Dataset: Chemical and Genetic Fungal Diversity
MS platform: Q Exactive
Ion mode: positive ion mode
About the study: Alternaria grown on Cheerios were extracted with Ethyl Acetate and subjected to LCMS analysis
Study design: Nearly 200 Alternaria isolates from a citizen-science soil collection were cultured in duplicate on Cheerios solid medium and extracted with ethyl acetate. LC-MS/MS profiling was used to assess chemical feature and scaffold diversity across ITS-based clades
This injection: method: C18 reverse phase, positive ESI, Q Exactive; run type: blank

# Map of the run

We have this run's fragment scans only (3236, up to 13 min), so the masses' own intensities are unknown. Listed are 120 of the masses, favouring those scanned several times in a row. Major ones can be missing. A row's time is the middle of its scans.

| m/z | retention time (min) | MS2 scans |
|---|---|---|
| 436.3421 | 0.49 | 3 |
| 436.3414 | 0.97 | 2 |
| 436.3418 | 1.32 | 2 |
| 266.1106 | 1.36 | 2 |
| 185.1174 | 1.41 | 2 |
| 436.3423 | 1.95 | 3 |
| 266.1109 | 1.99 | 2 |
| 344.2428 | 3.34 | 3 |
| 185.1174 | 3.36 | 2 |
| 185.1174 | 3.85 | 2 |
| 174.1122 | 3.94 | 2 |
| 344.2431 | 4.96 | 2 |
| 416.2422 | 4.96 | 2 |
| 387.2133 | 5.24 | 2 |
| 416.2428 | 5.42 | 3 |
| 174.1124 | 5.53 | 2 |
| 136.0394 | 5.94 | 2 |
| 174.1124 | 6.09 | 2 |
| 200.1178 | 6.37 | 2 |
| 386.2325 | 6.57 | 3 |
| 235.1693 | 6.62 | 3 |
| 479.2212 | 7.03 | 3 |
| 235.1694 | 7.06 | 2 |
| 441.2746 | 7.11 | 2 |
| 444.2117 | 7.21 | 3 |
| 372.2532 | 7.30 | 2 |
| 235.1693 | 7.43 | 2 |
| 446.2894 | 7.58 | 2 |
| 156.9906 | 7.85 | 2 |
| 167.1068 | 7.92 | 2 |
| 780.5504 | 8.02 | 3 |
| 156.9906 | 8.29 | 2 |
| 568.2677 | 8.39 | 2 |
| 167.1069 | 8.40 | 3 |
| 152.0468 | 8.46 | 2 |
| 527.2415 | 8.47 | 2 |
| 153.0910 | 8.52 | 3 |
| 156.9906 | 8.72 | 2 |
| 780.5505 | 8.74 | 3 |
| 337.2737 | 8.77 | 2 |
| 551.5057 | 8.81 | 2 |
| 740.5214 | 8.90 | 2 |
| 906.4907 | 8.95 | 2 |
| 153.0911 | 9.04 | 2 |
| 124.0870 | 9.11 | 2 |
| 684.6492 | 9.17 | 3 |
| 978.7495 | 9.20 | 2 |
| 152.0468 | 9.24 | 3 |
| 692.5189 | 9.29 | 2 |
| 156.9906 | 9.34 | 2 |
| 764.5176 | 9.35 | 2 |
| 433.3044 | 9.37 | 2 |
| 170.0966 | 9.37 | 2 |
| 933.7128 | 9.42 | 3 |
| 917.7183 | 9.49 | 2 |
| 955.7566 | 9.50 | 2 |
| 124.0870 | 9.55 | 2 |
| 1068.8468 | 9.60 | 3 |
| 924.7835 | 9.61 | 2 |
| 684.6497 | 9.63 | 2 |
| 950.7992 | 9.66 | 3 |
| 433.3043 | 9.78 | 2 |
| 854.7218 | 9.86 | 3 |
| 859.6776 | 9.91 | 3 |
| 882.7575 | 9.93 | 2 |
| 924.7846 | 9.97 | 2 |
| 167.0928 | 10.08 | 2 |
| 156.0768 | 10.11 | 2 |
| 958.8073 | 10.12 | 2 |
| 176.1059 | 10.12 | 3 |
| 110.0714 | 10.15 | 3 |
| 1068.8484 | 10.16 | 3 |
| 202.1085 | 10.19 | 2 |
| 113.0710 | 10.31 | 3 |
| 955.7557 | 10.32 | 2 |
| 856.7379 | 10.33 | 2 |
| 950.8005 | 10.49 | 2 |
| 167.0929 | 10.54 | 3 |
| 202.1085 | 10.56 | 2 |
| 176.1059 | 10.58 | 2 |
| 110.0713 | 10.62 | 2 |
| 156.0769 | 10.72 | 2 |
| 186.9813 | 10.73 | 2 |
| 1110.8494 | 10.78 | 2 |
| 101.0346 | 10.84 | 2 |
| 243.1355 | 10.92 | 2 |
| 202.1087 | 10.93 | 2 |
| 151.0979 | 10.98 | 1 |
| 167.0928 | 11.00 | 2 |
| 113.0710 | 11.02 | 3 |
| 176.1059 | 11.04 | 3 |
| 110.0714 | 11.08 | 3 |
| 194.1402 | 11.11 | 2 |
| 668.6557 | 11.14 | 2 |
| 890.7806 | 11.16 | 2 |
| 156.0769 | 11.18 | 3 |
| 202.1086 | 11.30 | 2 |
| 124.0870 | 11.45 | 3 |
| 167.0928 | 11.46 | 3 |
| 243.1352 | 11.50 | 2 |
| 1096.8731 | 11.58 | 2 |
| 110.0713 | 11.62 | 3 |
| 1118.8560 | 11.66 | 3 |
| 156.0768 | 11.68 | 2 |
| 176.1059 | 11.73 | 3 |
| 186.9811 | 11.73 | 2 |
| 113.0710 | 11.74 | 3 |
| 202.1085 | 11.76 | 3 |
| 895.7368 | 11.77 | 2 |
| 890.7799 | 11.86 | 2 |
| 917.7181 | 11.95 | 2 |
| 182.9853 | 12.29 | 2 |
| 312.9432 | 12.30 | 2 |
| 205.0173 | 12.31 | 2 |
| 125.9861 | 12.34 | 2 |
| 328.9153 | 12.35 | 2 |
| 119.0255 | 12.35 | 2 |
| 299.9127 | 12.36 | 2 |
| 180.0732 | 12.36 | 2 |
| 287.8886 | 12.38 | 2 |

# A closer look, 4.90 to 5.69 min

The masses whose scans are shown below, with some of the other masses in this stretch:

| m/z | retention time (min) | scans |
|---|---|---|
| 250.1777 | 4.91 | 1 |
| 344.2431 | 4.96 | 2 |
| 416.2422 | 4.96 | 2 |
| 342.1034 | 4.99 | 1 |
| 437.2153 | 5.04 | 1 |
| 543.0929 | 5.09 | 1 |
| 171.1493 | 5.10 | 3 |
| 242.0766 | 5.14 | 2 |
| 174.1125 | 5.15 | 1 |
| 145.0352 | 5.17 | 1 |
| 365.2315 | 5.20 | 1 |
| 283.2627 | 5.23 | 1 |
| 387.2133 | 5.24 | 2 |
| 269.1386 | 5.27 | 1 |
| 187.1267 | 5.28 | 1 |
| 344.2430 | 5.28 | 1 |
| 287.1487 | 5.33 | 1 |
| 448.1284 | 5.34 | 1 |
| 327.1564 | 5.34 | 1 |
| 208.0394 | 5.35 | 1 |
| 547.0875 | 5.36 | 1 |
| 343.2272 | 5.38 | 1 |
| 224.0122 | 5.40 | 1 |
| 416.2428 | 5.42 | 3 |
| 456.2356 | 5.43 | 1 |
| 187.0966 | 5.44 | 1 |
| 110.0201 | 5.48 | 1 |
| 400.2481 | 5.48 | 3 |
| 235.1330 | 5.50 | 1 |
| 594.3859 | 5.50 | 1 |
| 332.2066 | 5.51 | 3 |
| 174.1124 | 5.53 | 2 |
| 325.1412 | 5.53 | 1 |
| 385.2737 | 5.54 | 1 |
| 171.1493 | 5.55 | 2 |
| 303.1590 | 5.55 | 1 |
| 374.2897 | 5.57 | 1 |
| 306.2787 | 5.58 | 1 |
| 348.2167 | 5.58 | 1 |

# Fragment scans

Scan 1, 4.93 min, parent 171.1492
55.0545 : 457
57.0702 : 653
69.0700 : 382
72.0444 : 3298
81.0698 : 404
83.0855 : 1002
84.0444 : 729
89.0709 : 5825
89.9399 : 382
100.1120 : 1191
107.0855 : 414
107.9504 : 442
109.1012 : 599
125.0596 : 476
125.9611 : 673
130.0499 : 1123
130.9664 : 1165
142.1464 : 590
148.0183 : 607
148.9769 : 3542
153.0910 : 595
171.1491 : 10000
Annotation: Likely formula C9H18N2O ([M+H]+, ion C9H19N2O+).
Annotated peaks:
  171.1491 C9H19N2O+ precursor
  109.1012 C8H13+ (CH6N2O lost)
  107.0855 C8H11+
  100.1120 C6H14N+ (C3H5NO lost)
  89.0709 C3H9N2O+ (C6H10 lost)
  84.0444 C4H6NO+ (C5H13N lost)
  83.0855 C6H11+ (C3H8N2O lost)
  81.0698 C6H9+ (C3H10N2O lost)
  72.0444 C3H6NO+ (C6H13N lost)
  69.0700 C5H9+
  57.0702 C4H9+
  55.0545 C4H7+

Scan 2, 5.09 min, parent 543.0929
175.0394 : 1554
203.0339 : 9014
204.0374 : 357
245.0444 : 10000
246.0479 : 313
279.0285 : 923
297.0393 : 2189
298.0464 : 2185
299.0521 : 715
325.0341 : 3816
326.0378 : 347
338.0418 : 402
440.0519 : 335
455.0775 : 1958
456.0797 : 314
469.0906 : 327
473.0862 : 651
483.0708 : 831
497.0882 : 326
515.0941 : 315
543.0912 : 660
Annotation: Likely formula C29H18O11 ([M+H]+, ion C29H19O11+).
Annotated peaks:
  543.0912 C29H19O11+ precursor
  483.0708 C27H15O9+ (C2H4O2 lost)
  473.0862 C26H17O9+ (C3H2O2 lost)
  455.0775 C26H15O8+ (C3H4O3 lost)
  325.0341 C17H9O7+
  298.0464 C16H10O6+•
  297.0393 C16H9O6+
  245.0444 C13H9O5+
  203.0339 C11H7O4+
  175.0394 C10H7O3+

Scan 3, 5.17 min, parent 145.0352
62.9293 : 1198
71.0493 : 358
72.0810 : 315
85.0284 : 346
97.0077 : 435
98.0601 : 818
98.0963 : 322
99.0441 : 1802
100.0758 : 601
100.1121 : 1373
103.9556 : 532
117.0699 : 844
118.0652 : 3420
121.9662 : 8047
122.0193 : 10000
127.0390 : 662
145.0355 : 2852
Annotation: Small ions: 99.0441 C5H7O2+.

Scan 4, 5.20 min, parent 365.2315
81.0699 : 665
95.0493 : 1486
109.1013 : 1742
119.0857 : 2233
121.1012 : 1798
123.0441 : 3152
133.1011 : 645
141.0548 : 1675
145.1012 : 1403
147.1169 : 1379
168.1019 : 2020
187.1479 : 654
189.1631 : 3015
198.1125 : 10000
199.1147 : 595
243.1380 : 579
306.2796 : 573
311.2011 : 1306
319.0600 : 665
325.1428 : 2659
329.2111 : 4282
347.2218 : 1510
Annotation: Likely formula C21H32O5 ([M+H]+, ion C21H33O5+).
Annotated peaks:
  347.2218 C21H31O4+ (H2O lost)
  329.2111 C21H29O3+ (2 H2O lost)
  311.2011 C21H27O2+ (3 H2O lost)
  189.1631 C14H21+
  187.1479 C14H19+
  147.1169 C11H15+
  145.1012 C11H13+
  141.0548 C7H9O3+
  133.1011 C10H13+
  123.0441 C7H7O2+
  121.1012 C9H13+
  119.0857 C9H11+
  109.1013 C8H13+
  95.0493 C6H7O+
  81.0699 C6H9+

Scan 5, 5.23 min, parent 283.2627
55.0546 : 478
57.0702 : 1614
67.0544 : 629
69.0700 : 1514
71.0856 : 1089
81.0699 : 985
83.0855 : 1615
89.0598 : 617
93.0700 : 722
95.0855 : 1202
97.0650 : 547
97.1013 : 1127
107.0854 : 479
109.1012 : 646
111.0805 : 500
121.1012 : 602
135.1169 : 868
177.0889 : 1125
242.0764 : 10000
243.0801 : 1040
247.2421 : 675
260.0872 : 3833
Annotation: The ion is C18H35O2+. Much of the strong signal is not assigned to this ion.

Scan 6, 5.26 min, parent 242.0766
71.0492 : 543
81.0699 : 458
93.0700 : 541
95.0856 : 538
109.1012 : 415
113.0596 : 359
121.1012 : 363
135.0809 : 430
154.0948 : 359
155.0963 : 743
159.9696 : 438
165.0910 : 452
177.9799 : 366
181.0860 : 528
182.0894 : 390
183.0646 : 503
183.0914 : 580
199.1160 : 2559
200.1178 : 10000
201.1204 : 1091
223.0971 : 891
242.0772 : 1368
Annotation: Small ions: 71.0492 C4H7O+.

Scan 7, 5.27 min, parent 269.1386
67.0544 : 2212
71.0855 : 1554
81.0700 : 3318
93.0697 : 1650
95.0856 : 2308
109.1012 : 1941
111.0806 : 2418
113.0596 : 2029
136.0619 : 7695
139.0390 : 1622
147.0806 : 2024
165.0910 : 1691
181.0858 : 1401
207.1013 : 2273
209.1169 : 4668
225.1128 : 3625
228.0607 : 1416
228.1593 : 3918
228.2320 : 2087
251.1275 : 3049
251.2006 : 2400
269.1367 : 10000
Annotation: Losses from the precursor: H2O to 251.1275, C2H4O2 to 209.1169. Small ions: 139.0390 C7H7O3+, 113.0596 C6H9O2+, 111.0806 C7H11O+, 109.1012 C8H13+, 95.0856 C7H11+, 93.0697 C7H9+, 81.0700 C6H9+, 71.0855 C5H11+, 67.0544 C5H7+.

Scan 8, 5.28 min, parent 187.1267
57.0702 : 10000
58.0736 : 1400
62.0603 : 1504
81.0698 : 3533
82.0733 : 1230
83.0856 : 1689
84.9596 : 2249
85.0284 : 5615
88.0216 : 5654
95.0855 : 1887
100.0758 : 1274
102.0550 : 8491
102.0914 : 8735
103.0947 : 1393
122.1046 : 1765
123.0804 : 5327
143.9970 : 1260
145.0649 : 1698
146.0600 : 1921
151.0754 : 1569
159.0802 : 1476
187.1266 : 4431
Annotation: Tentative composition C9H19N2S+. This spectrum alone may not be enough to confirm it. Much of the strong signal is not assigned to this ion.

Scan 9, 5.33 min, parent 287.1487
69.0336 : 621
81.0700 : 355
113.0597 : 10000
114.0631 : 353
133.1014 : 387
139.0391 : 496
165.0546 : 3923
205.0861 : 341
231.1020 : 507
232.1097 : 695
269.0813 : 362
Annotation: [M+H]+ of C14H22O6; best candidate, uncertain: C=C(C)C(=O)OCCOCCOCCOC(=O)C(=C)C.
Ranked candidates for C14H22O6 [M+H]+:
  C=C(C)C(=O)OCCOCCOCCOC(=O)C(=C)C (0.68)
  other (0.32)
Annotated peaks:
  139.0391 C7H7O3+
  113.0597 C6H9O2+
  69.0336 C4H5O+

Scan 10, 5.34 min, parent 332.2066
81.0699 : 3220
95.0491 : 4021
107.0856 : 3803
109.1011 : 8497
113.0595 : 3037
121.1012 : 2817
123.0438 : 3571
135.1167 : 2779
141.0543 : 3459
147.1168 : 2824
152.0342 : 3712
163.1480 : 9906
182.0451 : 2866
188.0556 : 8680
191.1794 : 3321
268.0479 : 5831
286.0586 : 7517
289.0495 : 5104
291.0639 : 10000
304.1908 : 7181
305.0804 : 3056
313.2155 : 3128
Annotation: Tentative composition C16H30NO6+. This spectrum alone may not be enough to confirm it.
Annotated peaks:
  191.1794 C14H23+
  188.0556 C7H10NO5+
  182.0451 C8H8NO4+
  163.1480 C12H19+
  152.0342 C7H6NO3+
  147.1168 C11H15+
  141.0543 C7H9O3+
  135.1167 C10H15+
  123.0438 C7H7O2+
  121.1012 C9H13+
  113.0595 C6H9O2+
  109.1011 C8H13+
  107.0856 C8H11+
  95.0491 C6H7O+
  81.0699 C6H9+

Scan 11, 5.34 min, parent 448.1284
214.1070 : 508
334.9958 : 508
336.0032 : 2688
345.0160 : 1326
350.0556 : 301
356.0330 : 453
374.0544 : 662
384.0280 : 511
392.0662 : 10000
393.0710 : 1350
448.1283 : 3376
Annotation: Losses from the precursor: C4H8 to 392.0662. Tentative formulas, best first: C18H28NO8P2+, score 0.55. Under C18H28NO8P2+: assigned ions: 392.0662 C14H20NO8P2+, 374.0544 C14H18NO7P2+, 336.0032 C10H12NO8P2+, 214.1070 C10H16NO4+.

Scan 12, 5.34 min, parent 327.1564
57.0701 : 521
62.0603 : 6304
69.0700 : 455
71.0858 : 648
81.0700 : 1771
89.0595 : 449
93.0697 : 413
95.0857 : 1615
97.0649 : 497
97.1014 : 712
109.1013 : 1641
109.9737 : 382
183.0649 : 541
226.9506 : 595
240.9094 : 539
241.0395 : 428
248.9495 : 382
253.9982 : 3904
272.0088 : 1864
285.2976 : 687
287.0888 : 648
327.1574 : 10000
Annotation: Tentative composition C18H24NaO4+.

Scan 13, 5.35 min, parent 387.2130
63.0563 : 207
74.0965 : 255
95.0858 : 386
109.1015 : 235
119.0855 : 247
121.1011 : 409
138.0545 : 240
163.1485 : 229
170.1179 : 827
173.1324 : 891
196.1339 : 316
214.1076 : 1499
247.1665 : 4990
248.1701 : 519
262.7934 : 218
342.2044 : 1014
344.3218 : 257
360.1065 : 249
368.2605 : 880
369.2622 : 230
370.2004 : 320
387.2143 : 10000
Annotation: Likely formula C21H32O5 ([M+Na]+, ion C21H32NaO5+). A better scan would help confirm this.
Annotated peaks:
  387.2143 C21H32NaO5+ precursor
  247.1665 C14H24NaO2+
  173.1324 C13H17+
  163.1485 C12H19+
  121.1011 C9H13+
  119.0855 C9H11+
  109.1015 C8H13+
  95.0858 C7H11+

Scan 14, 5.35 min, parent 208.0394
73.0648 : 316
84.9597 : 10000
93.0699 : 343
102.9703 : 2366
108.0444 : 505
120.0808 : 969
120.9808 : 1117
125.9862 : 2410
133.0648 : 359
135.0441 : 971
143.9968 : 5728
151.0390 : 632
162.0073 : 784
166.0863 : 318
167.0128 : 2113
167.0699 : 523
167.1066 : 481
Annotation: Likely calcium adduct ion: CaC7H10N3O2+.

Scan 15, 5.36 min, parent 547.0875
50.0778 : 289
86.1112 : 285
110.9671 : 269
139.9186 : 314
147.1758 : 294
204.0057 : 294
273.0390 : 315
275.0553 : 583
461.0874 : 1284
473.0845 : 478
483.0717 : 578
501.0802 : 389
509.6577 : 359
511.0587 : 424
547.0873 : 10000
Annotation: Tentative composition C28H19O12+.
Ranked candidates for C28H18O12 [M+H]+:
  Luteosporin, CC1Cc2cc(O)c3c(c2C(=O)O1)C(=O)C(=O)C(C1=C(O)c2c(O)cc4c(c2C(=O)C1=O)C(=O)OC(C)C4)=C3O (0.10)
  Verrulactone B, COc1cc(O)c2c(=O)oc3c(-c4c(O)c(O)cc5oc(=O)c6c(O)cc(OC)cc6c45)c(O)c(O)cc3c2c1 (0.06)
  CC(=O)c1c(C)c(C(=O)c2coc3cc(O)c(O)c(C(=O)O)c3c2=O)cc2c(=O)c3c(O)cc(C)c(O)c3oc12 (0.04)
  other (0.80)
Annotated peaks:
  547.0873 C28H19O12+ precursor
  501.0802 C27H17O10+ (CH2O2 lost)
  483.0717 C27H15O9+ (CH2O2 + H2O lost)
  461.0874 C25H17O9+ (C3H2O3 lost)
  275.0553 C14H11O6+
  273.0390 C14H9O6+

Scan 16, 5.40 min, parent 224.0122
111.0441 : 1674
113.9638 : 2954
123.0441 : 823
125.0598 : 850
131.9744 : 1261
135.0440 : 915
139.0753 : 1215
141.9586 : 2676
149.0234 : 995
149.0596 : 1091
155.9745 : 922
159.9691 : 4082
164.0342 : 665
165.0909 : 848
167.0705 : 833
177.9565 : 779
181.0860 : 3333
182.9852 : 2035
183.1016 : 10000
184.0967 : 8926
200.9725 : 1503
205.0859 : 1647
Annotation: Likely iron adduct ion: FeC7H10N3O2+.

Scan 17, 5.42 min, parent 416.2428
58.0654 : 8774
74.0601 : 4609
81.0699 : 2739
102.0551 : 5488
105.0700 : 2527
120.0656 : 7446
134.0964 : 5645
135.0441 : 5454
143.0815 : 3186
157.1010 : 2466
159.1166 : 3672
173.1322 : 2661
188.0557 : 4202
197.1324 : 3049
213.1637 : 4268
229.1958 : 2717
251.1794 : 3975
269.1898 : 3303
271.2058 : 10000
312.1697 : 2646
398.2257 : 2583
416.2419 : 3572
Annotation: The ion is C24H34NO5+. A better scan would help confirm this.
Annotated peaks:
  416.2419 C24H34NO5+ precursor
  271.2058 C19H27O+
  269.1898 C19H25O+
  251.1794 C19H23+
  229.1958 C17H25+
  213.1637 C16H21+
  197.1324 C15H17+
  188.0557 C7H10NO5+
  173.1322 C13H17+
  159.1166 C12H15+
  157.1010 C12H13+
  135.0441 C8H7O2+
  134.0964 C9H12N+
  120.0656 C4H10NO3+
  105.0700 C8H9+
  102.0551 C4H8NO2+
  81.0699 C6H9+
  74.0601 C3H8NO+
  58.0654 C3H8N+

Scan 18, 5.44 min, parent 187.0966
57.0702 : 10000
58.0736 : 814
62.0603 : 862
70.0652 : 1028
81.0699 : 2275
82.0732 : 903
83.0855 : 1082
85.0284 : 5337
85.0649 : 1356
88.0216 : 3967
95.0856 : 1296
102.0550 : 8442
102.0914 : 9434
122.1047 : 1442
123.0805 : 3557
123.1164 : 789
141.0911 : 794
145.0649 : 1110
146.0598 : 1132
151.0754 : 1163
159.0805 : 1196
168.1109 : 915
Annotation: Losses from the precursor: 2 H2O to 151.0754, CH2O2 + H2O to 123.0805. Small ions: 141.0911 C8H13O2+, 123.0805 C8H11O+, 95.0856 C7H11+, 85.0649 C5H9O+, 85.0284 C4H5O2+, 83.0855 C6H11+, 81.0699 C6H9+, 70.0652 C4H8N+, 62.0603 C2H8NO+, 57.0702 C4H9+.

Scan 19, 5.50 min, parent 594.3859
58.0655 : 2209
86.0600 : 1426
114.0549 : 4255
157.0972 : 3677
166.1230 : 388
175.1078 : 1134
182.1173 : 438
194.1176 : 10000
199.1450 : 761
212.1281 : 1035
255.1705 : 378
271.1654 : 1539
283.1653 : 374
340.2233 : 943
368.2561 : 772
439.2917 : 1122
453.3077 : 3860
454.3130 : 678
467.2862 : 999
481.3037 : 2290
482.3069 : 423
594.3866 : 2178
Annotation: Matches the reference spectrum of Destruxin B. Formula C30H51N5O7, ion [M+H]+, structure CCC(C)C1NC(=O)C2CCCN2C(=O)C(CC(C)C)OC(=O)CCNC(=O)C(C)N(C)C(=O)C(C(C)C)N(C)C1=O. A positional isomer or stereoisomer could give the same spectrum.
Annotated peaks:
  594.3866 C30H52N5O7+ precursor
  453.3077 C23H41N4O5+
  340.2233 C17H30N3O4+
  283.1653 C14H23N2O4+
  271.1654 C13H23N2O4+
  255.1705 C13H23N2O3+
  212.1281 C11H18NO3+
  199.1450 C10H19N2O2+
  194.1176 C11H16NO2+
  182.1173 C10H16NO2+
  175.1078 C7H15N2O3+
  157.0972 C7H13N2O2+
  114.0549 C5H8NO2+
  86.0600 C4H8NO+
  58.0655 C3H8N+

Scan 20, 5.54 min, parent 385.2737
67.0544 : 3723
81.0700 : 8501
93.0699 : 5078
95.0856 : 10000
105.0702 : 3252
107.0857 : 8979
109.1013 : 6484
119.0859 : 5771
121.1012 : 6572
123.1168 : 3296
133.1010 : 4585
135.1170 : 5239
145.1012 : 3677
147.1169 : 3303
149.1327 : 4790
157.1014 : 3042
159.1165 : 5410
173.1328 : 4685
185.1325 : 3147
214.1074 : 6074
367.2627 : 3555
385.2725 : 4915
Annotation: Putatively terpestacin (C25H38O4, [M+H-H2O]+): C1=C(C)CCC(O)C(C)=CCC2C(C(C)CO)=C(O)C(=O)C2(C)CC=C(C)CC1.
Annotated peaks:
  385.2725 C25H37O3+ precursor
  367.2627 C25H35O2+ (H2O lost)
  185.1325 C14H17+
  173.1328 C13H17+
  159.1165 C12H15+
  157.1014 C12H13+
  149.1327 C11H17+
  147.1169 C11H15+
  145.1012 C11H13+
  135.1170 C10H15+
  133.1010 C10H13+
  123.1168 C9H15+
  121.1012 C9H13+
  119.0859 C9H11+
  109.1013 C8H13+
  107.0857 C8H11+
  105.0702 C8H9+
  95.0856 C7H11+
  93.0699 C7H9+
  81.0700 C6H9+

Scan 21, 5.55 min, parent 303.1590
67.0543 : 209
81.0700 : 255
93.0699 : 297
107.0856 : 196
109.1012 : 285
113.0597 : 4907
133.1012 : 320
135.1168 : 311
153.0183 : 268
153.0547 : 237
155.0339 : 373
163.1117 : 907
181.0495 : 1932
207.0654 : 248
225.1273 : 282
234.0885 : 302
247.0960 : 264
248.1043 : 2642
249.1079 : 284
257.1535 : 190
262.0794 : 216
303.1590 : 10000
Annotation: The ion is C18H23O4+.
Annotated peaks:
  303.1590 C18H23O4+ precursor
  248.1043 C14H16O4+•
  247.0960 C14H15O4+ (C4H8 lost)
  225.1273 C16H17O+ (C2H6O3 lost)
  207.0654 C11H11O4+ (C7H12 lost)
  181.0495 C9H9O4+
  163.1117 C11H15O+
  155.0339 C7H7O4+
  153.0547 C8H9O3+
  153.0183 C7H5O4+
  135.1168 C10H15+
  133.1012 C10H13+
  113.0597 C6H9O2+
  109.1012 C8H13+
  93.0699 C7H9+
  81.0700 C6H9+
  67.0543 C5H7+

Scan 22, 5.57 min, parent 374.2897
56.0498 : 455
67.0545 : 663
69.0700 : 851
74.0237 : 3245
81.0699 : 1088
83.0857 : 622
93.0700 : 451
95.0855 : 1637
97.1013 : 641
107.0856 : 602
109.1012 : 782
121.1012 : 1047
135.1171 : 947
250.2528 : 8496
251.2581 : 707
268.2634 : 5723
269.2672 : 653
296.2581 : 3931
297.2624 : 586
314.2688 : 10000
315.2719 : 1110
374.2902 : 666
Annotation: Likely formula C20H39NO5 ([M+H]+, ion C20H40NO5+).
Ranked candidates for C20H39NO5 [M+H]+:
  CCCCCCCCCCCCCC(CC(O)C(N)C(=O)O)OC(C)=O (in silico) (0.12)
  other (0.88)
Annotated peaks:
  374.2902 C20H40NO5+ precursor
  314.2688 C18H36NO3+ (C2H4O2 lost)
  296.2581 C18H34NO2+ (C2H6O3 lost)
  268.2634 C17H34NO+
  250.2528 C17H32N+
  135.1171 C10H15+
  121.1012 C9H13+
  109.1012 C8H13+
  107.0856 C8H11+
  97.1013 C7H13+
  95.0855 C7H11+
  93.0700 C7H9+
  83.0857 C6H11+
  81.0699 C6H9+
  74.0237 C2H4NO2+
  69.0700 C5H9+
  67.0545 C5H7+
  56.0498 C3H6N+

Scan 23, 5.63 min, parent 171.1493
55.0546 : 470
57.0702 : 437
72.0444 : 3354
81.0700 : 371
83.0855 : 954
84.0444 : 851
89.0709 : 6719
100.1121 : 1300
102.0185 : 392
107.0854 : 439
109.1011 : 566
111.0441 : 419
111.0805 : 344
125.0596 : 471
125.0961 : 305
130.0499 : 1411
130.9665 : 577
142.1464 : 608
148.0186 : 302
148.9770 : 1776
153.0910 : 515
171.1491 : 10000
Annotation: Likely formula C9H18N2O ([M+H]+, ion C9H19N2O+).
Ranked candidates for C9H18N2O [M+H]+:
  3-Cyclohexyl-1,1-dimethylurea, CN(C)C(=O)NC1CCCCC1 (0.14)
  other (0.86)
Annotated peaks:
  171.1491 C9H19N2O+ precursor
  125.0961 C8H13O+ (CH6N2 lost)
  111.0805 C7H11O+ (C2H8N2 lost)
  109.1011 C8H13+ (CH6N2O lost)
  107.0854 C8H11+
  100.1121 C6H14N+ (C3H5NO lost)
  89.0709 C3H9N2O+ (C6H10 lost)
  84.0444 C4H6NO+ (C5H13N lost)
  83.0855 C6H11+ (C3H8N2O lost)
  81.0700 C6H9+ (C3H10N2O lost)
  72.0444 C3H6NO+ (C6H13N lost)
  57.0702 C4H9+
  55.0546 C4H7+

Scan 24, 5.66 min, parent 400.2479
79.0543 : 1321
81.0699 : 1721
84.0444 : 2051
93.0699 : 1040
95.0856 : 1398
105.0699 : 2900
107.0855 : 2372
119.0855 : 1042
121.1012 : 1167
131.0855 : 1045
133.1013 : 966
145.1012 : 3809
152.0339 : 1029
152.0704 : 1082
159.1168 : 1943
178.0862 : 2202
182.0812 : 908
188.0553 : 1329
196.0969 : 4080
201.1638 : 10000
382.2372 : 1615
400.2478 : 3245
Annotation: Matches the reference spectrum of Altersetin. Formula C24H33NO4, ion [M+H]+, structure CC=CC=CC1C=CC2CC(C)CCC2C1(C)C(O)=C1C(=O)C(C(C)O)N=C1O. Ambiguous: CC=CC=CC1C=CC2CC(C)CCC2C1(C)C(=O)c1c(O)[nH]c(C(C)O)c1O fits too.
Annotated peaks:
  400.2478 C24H34NO4+ precursor
  382.2372 C24H32NO3+ (H2O lost)
  201.1638 C15H21+
  196.0969 C10H14NO3+
  182.0812 C9H12NO3+
  178.0862 C10H12NO2+
  159.1168 C12H15+
  152.0704 C8H10NO2+
  152.0339 C7H6NO3+
  145.1012 C11H13+
  133.1013 C10H13+
  131.0855 C10H11+
  121.1012 C9H13+
  119.0855 C9H11+
  107.0855 C8H11+
  105.0699 C8H9+
  95.0856 C7H11+
  93.0699 C7H9+
  84.0444 C4H6NO+
  81.0699 C6H9+
  79.0543 C6H7+

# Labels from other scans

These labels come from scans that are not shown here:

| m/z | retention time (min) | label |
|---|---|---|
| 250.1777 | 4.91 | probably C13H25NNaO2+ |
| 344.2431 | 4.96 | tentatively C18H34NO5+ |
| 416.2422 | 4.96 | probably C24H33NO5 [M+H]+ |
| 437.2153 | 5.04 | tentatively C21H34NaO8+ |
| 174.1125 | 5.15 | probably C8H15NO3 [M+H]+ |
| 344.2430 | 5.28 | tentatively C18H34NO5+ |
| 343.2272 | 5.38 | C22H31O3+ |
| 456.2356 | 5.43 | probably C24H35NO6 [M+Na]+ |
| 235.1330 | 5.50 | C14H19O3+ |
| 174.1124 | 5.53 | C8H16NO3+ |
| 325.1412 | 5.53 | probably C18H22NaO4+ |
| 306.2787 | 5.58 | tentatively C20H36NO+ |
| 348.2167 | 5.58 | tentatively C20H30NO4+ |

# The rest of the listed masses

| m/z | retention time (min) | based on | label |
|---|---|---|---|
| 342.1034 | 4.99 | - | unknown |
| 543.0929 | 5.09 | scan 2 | probably C29H18O11 [M+H]+ |
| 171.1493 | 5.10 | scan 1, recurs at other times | probably C9H18N2O [M+H]+ (perhaps background, or a peak's tail) |
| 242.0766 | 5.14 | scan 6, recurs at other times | unknown (perhaps background, or a peak's tail) |
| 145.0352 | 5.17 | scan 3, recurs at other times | unknown (perhaps background, or a peak's tail) |
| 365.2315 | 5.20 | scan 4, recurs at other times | probably C21H32O5 [M+H]+ (perhaps background, or a peak's tail) |
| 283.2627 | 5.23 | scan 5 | probably C18H35O2+ (the spectrum may be mixed) |
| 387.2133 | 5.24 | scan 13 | probably C21H32O5 [M+Na]+ |
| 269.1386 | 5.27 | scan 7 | unknown |
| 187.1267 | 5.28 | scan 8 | tentatively C9H19N2S+ (the spectrum may be mixed) |
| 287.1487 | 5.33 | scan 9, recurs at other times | tentatively C=C(C)C(=O)OCCOCCOCCOC(=O)C(=C)C, C14H22O6 [M+H]+, usually a lab contaminant (perhaps background, or a peak's tail) |
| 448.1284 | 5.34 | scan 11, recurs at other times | unknown (perhaps background, or a peak's tail) |
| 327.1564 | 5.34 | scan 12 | tentatively C18H24NaO4+ |
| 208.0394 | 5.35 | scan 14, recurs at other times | probably a calcium adduct ion (perhaps background, or a peak's tail) |
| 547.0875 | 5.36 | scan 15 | tentatively C28H19O12+ |
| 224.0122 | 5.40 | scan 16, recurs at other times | probably an iron adduct ion (perhaps background, or a peak's tail) |
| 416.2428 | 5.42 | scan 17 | probably C24H34NO5+ |
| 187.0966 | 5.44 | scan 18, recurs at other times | unknown (perhaps background, or a peak's tail) |
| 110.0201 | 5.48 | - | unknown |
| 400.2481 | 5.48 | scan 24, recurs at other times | putatively Altersetin or an isomer, C24H33NO4 [M+H]+ (perhaps background, or a peak's tail) |
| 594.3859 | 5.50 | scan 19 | putatively Destruxin B or an isomer, C30H51N5O7 [M+H]+ |
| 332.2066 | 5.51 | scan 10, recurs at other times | tentatively C16H30NO6+ (perhaps background, or a peak's tail) |
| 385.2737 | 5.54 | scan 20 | putatively terpestacin, C25H38O4 [M+H-H2O]+ |
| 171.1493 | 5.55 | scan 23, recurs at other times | probably C9H18N2O [M+H]+ (perhaps background, or a peak's tail) |
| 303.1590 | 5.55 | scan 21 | C18H23O4+ |
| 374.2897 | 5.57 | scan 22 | probably C20H39NO5 [M+H]+ |